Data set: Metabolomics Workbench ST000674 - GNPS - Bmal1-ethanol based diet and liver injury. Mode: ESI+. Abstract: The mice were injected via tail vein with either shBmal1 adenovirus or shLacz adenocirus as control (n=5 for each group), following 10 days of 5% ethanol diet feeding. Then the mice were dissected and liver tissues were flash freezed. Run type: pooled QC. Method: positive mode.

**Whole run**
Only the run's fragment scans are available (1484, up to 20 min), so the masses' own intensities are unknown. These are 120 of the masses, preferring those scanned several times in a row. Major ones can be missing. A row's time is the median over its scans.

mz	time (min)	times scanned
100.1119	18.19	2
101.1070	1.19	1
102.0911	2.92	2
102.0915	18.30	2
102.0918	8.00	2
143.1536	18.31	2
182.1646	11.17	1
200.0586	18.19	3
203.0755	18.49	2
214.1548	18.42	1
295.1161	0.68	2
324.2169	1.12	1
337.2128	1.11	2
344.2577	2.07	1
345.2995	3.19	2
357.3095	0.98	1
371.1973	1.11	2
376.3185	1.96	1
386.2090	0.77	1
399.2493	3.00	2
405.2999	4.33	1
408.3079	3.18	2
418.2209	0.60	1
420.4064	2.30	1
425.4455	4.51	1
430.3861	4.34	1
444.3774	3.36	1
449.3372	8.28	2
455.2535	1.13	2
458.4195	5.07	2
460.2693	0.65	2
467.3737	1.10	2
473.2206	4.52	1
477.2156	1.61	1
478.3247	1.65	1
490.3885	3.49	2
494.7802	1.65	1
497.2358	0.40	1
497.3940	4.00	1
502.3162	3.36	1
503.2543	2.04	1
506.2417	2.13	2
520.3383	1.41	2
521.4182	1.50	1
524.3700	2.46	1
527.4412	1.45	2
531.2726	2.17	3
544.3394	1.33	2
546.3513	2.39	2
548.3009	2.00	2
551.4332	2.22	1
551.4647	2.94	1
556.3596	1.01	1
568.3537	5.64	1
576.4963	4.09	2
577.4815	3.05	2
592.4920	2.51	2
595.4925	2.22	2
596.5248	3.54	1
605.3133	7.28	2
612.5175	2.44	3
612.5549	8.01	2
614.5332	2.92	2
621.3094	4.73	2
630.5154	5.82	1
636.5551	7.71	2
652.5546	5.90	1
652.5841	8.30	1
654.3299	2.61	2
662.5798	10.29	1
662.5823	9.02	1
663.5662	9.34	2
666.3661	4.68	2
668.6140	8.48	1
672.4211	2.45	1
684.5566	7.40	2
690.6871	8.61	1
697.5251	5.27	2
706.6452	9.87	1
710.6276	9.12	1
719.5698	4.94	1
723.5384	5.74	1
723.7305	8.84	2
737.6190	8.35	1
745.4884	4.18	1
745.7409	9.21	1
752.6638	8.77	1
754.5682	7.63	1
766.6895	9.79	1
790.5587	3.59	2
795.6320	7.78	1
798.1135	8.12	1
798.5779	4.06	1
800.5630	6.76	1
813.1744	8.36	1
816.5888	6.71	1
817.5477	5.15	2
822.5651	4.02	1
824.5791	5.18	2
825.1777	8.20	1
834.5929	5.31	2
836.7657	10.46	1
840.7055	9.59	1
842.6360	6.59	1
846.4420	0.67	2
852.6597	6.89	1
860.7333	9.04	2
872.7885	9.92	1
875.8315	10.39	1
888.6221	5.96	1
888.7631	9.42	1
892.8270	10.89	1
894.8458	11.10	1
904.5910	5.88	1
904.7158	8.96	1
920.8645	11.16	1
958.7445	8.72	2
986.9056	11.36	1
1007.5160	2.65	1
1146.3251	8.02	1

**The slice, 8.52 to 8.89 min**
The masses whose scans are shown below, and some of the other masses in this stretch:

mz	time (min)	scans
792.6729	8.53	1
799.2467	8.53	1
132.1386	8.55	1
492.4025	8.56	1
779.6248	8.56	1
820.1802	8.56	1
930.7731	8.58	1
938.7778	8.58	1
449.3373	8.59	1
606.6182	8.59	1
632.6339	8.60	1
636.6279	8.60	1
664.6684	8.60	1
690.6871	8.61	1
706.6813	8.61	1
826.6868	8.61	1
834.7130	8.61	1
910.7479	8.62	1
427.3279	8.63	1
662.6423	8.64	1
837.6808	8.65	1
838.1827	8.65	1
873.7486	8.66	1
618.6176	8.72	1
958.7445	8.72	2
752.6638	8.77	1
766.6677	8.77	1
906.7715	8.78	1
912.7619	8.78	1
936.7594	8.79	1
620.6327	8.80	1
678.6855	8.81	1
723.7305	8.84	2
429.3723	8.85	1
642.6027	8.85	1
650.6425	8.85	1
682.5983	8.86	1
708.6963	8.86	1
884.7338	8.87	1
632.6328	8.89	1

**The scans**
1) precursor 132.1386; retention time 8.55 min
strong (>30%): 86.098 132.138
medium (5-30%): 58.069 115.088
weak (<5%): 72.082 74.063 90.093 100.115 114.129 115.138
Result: The ion is C7H18NO+. This scan alone may not settle the call.

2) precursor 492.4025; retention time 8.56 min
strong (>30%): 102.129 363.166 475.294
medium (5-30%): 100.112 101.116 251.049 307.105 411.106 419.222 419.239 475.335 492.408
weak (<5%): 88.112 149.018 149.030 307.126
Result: Tentative composition C30H54NO4+. The call may need more than this one scan.

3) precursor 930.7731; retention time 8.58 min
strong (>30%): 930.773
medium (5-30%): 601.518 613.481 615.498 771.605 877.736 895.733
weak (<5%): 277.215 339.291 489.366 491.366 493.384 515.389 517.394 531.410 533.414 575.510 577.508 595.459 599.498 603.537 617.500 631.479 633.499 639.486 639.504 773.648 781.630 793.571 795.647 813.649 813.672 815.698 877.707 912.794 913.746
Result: The ion is C57H104NO8+. (p = 0.94).
Peak assignments:
  m/z 277.215 C18H29O2+
  m/z 491.366 C37H47+
  m/z 493.384 C37H49+
  m/z 595.459 C35H63O7+
  m/z 601.518 C39H69O4+
  m/z 603.537 C39H71O4+
  m/z 613.481 C39H65O5+
  m/z 615.498 C39H67O5+
  m/z 877.736 C53H99NO8+•
  m/z 930.773 C57H104NO8+ precursor

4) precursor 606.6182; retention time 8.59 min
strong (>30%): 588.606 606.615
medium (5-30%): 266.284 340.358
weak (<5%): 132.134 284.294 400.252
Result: The ion is C40H80NO2+. (p = 1.00).
Peak assignments:
  m/z 266.284 C18H36N+
  m/z 284.294 C18H38NO+
  m/z 340.358 C22H46NO+
  m/z 588.606 C40H78NO+ (H2O lost)
  m/z 606.615 C40H80NO2+ precursor

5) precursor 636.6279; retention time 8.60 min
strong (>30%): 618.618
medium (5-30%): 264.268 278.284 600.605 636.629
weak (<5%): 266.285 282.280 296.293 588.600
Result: Ion C41H82NO3+, likely [M+H]+ of C41H81NO3; structure open. (p = 0.99). Likely class: Sphingolipids.
Peak assignments:
  m/z 264.268 C18H34N+
  m/z 278.284 C19H36N+
  m/z 282.280 C18H36NO+
  m/z 600.605 C41H78NO+ (2 H2O lost)
  m/z 618.618 C41H80NO2+ (H2O lost)
  m/z 636.629 C41H82NO3+ precursor

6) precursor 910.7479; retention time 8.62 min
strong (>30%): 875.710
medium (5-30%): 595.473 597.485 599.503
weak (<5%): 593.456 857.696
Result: Tentative composition C57H100NO7+.
Peak assignments:
  m/z 595.473 C39H63O4+
  m/z 597.485 C39H65O4+
  m/z 599.503 C39H67O4+
  m/z 875.710 C57H95O6+ (H2O + NH3 lost)

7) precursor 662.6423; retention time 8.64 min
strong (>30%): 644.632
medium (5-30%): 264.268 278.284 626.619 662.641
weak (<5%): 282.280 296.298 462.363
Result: A weak lead: Cer 43:2;O2, C43H83NO3, [M+H]+. (p = 0.58).
Peak assignments:
  m/z 264.268 C18H34N+
  m/z 278.284 C19H36N+
  m/z 644.632 C43H82NO2+ (H2O lost)
  m/z 662.641 C43H84NO3+ precursor

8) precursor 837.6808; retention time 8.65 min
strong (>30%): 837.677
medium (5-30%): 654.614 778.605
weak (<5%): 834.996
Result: Probably SM 42:1;O2, C47H95N2O6P, as [M+Na]+. (p = 0.84).
Peak assignments:
  m/z 654.614 C42H81NNaO2+
  m/z 778.605 C44H86NNaO6P+ (C3H9N lost)
  m/z 837.677 C47H95N2NaO6P+ precursor

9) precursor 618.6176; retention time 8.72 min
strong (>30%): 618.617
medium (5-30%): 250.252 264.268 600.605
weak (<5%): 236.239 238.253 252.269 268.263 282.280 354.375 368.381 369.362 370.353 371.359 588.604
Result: Fragments are those of a ceramide. Mass fits Cer 41:1;O2, C41H81NO3, as [M+H-H2O]+.
Peak assignments:
  m/z 250.252 C17H32N+
  m/z 252.269 C17H34N+
  m/z 264.268 C18H34N+
  m/z 268.263 C17H34NO+
  m/z 282.280 C18H36NO+
  m/z 588.604 C40H78NO+ (CH2O lost)
  m/z 600.605 C41H78NO+ (H2O lost)
  m/z 618.617 C41H80NO2+ precursor

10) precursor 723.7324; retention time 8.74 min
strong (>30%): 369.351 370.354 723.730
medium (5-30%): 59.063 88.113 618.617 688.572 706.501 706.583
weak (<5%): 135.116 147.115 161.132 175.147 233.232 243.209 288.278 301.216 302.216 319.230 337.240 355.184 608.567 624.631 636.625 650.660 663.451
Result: Low-mass fragments fit 88.113 C5H14N+. Formula candidates: C46H95N2O3+ 0.46.

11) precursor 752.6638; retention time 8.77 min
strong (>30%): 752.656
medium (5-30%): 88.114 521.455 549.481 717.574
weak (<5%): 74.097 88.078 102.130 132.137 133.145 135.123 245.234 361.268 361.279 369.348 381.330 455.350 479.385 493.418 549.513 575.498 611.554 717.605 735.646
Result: Low-mass fragments fit 133.145 C5H17N4+, 74.097 C4H12N+.

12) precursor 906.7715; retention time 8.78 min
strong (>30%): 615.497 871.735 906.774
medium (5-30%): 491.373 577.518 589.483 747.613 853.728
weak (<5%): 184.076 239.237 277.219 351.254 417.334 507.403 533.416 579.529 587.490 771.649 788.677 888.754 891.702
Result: The ion is C55H104NO8+. (p = 0.99).
Peak assignments:
  m/z 184.076 C12H10NO+
  m/z 491.373 C30H51O5+
  m/z 507.403 C31H55O5+
  m/z 577.518 C37H69O4+
  m/z 589.483 C37H65O5+
  m/z 747.613 C46H83O7+
  m/z 788.677 C49H90NO6+
  m/z 853.728 C55H97O6+ (2 H2O + NH3 lost)
  m/z 871.735 C55H99O7+ (H2O + NH3 lost)
  m/z 906.774 C55H104NO8+ precursor

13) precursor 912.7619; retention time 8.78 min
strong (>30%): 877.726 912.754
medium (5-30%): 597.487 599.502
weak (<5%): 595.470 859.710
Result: Tentative composition C57H102NO7+.
Peak assignments:
  m/z 597.487 C39H65O4+
  m/z 599.502 C39H67O4+
  m/z 877.726 C57H97O6+ (H2O + NH3 lost)
  m/z 912.754 C57H102NO7+ precursor

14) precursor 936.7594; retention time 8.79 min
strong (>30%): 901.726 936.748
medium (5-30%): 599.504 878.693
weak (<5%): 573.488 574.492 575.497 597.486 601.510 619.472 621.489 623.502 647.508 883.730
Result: Tentative composition C59H102NO7+.
Peak assignments:
  m/z 573.488 C37H65O4+
  m/z 597.486 C39H65O4+
  m/z 599.504 C39H67O4+
  m/z 619.472 C41H63O4+
  m/z 621.489 C41H65O4+
  m/z 901.726 C59H97O6+ (H2O + NH3 lost)

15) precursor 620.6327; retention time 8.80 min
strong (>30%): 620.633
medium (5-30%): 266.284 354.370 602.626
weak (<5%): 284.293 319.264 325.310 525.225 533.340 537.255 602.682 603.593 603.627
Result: The ion is C41H82NO2+. (p = 1.00).
Peak assignments:
  m/z 266.284 C18H36N+
  m/z 284.293 C18H38NO+
  m/z 602.626 C41H80NO+ (H2O lost)
  m/z 620.633 C41H82NO2+ precursor
Structure candidates for C41H81NO2 [M+H]+, most likely first:
  CCCCCCCCCCCCCC=CC(O)C(C)NC(=O)CCCCCCCCCCCCCCCCCCCCCC (in silico) (21%)
  something else (79%)

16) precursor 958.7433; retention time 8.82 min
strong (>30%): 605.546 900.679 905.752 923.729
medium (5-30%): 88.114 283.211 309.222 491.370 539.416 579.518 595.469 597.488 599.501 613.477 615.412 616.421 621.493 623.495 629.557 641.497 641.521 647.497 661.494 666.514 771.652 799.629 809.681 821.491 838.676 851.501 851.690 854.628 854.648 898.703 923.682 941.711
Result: Tentative composition C59H101NNaO7+. Another ion of the same compound would help confirm this. (p = 0.75).
Peak assignments:
  m/z 309.222 C22H29O+
  m/z 605.546 C37H74NaO4+
  m/z 613.477 C37H66NaO5+
  m/z 647.497 C41H68NaO4+
  m/z 661.494 C39H67NO7+•
  m/z 900.679 C56H93NaO7+•

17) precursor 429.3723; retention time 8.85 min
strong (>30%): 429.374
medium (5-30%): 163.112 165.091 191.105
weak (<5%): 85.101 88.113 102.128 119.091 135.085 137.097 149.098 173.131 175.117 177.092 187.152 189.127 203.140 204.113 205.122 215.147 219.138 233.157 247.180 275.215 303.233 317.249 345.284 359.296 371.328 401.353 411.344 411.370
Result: The ion is C29H49O2+. (p = 0.98).
Peak assignments:
  m/z 137.097 C9H13O+
  m/z 163.112 C11H15O+
  m/z 165.091 C10H13O2+
  m/z 205.122 C13H17O2+
  m/z 219.138 C14H19O2+
  m/z 429.374 C29H49O2+ precursor

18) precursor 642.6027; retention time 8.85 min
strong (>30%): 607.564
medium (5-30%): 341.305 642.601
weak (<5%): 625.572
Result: Tentative composition C39H80NO5+.
Peak assignments:
  m/z 341.305 C21H41O3+
  m/z 607.564 C39H75O4+ (H2O + NH3 lost)
  m/z 642.601 C39H80NO5+ precursor

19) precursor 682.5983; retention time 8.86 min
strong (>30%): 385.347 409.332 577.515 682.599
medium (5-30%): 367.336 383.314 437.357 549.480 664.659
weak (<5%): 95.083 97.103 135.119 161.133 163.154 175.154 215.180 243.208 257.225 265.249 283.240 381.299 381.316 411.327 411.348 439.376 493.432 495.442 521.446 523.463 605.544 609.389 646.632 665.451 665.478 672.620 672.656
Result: Tentative composition C41H80NO6+. This scan alone may not settle the call.

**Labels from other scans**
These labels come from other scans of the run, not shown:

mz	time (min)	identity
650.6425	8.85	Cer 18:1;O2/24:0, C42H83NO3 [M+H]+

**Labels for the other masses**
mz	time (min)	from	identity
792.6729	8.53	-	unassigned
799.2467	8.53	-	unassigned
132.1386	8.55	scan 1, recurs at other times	probably C7H18NO+ (perhaps background, or a peak's tail)
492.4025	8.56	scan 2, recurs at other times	tentatively C30H54NO4+ (perhaps background, or a peak's tail)
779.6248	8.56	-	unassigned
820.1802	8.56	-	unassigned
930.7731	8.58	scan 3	C57H104NO8+
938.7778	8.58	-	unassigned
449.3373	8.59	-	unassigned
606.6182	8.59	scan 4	C40H80NO2+
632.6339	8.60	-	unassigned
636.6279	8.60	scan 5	probably C41H81NO3 [M+H]+
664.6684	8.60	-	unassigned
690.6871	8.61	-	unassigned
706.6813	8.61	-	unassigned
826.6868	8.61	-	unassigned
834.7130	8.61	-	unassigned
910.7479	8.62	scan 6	tentatively C57H100NO7+
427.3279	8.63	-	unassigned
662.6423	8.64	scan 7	tentatively Cer 43:2;O2, C43H83NO3 [M+H]+
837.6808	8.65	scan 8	likely SM 42:1;O2, C47H95N2O6P [M+Na]+
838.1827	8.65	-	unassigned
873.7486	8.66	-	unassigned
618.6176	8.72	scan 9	Cer 41:1;O2, C41H81NO3 [M+H-H2O]+
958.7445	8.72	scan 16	tentatively C59H101NNaO7+
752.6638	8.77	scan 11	unassigned
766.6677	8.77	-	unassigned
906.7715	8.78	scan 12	C55H104NO8+
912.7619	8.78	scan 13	tentatively C57H102NO7+
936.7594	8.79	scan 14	tentatively C59H102NO7+
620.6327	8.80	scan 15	C41H82NO2+
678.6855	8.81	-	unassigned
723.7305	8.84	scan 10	unassigned
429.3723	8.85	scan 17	C29H49O2+
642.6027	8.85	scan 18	tentatively C39H80NO5+
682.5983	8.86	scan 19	tentatively C41H80NO6+
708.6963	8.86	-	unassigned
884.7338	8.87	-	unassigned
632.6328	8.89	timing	probably [M+H-H2O]+ of the molecule that gives 650.6425 (Cer 18:1;O2/24:0)

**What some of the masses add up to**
- At 8.85 min, 2 masses probably come from one molecule, Cer 18:1;O2/24:0 (C42H83NO3): 650.6425 [M+H]+ and 632.6328 [M+H-H2O]+.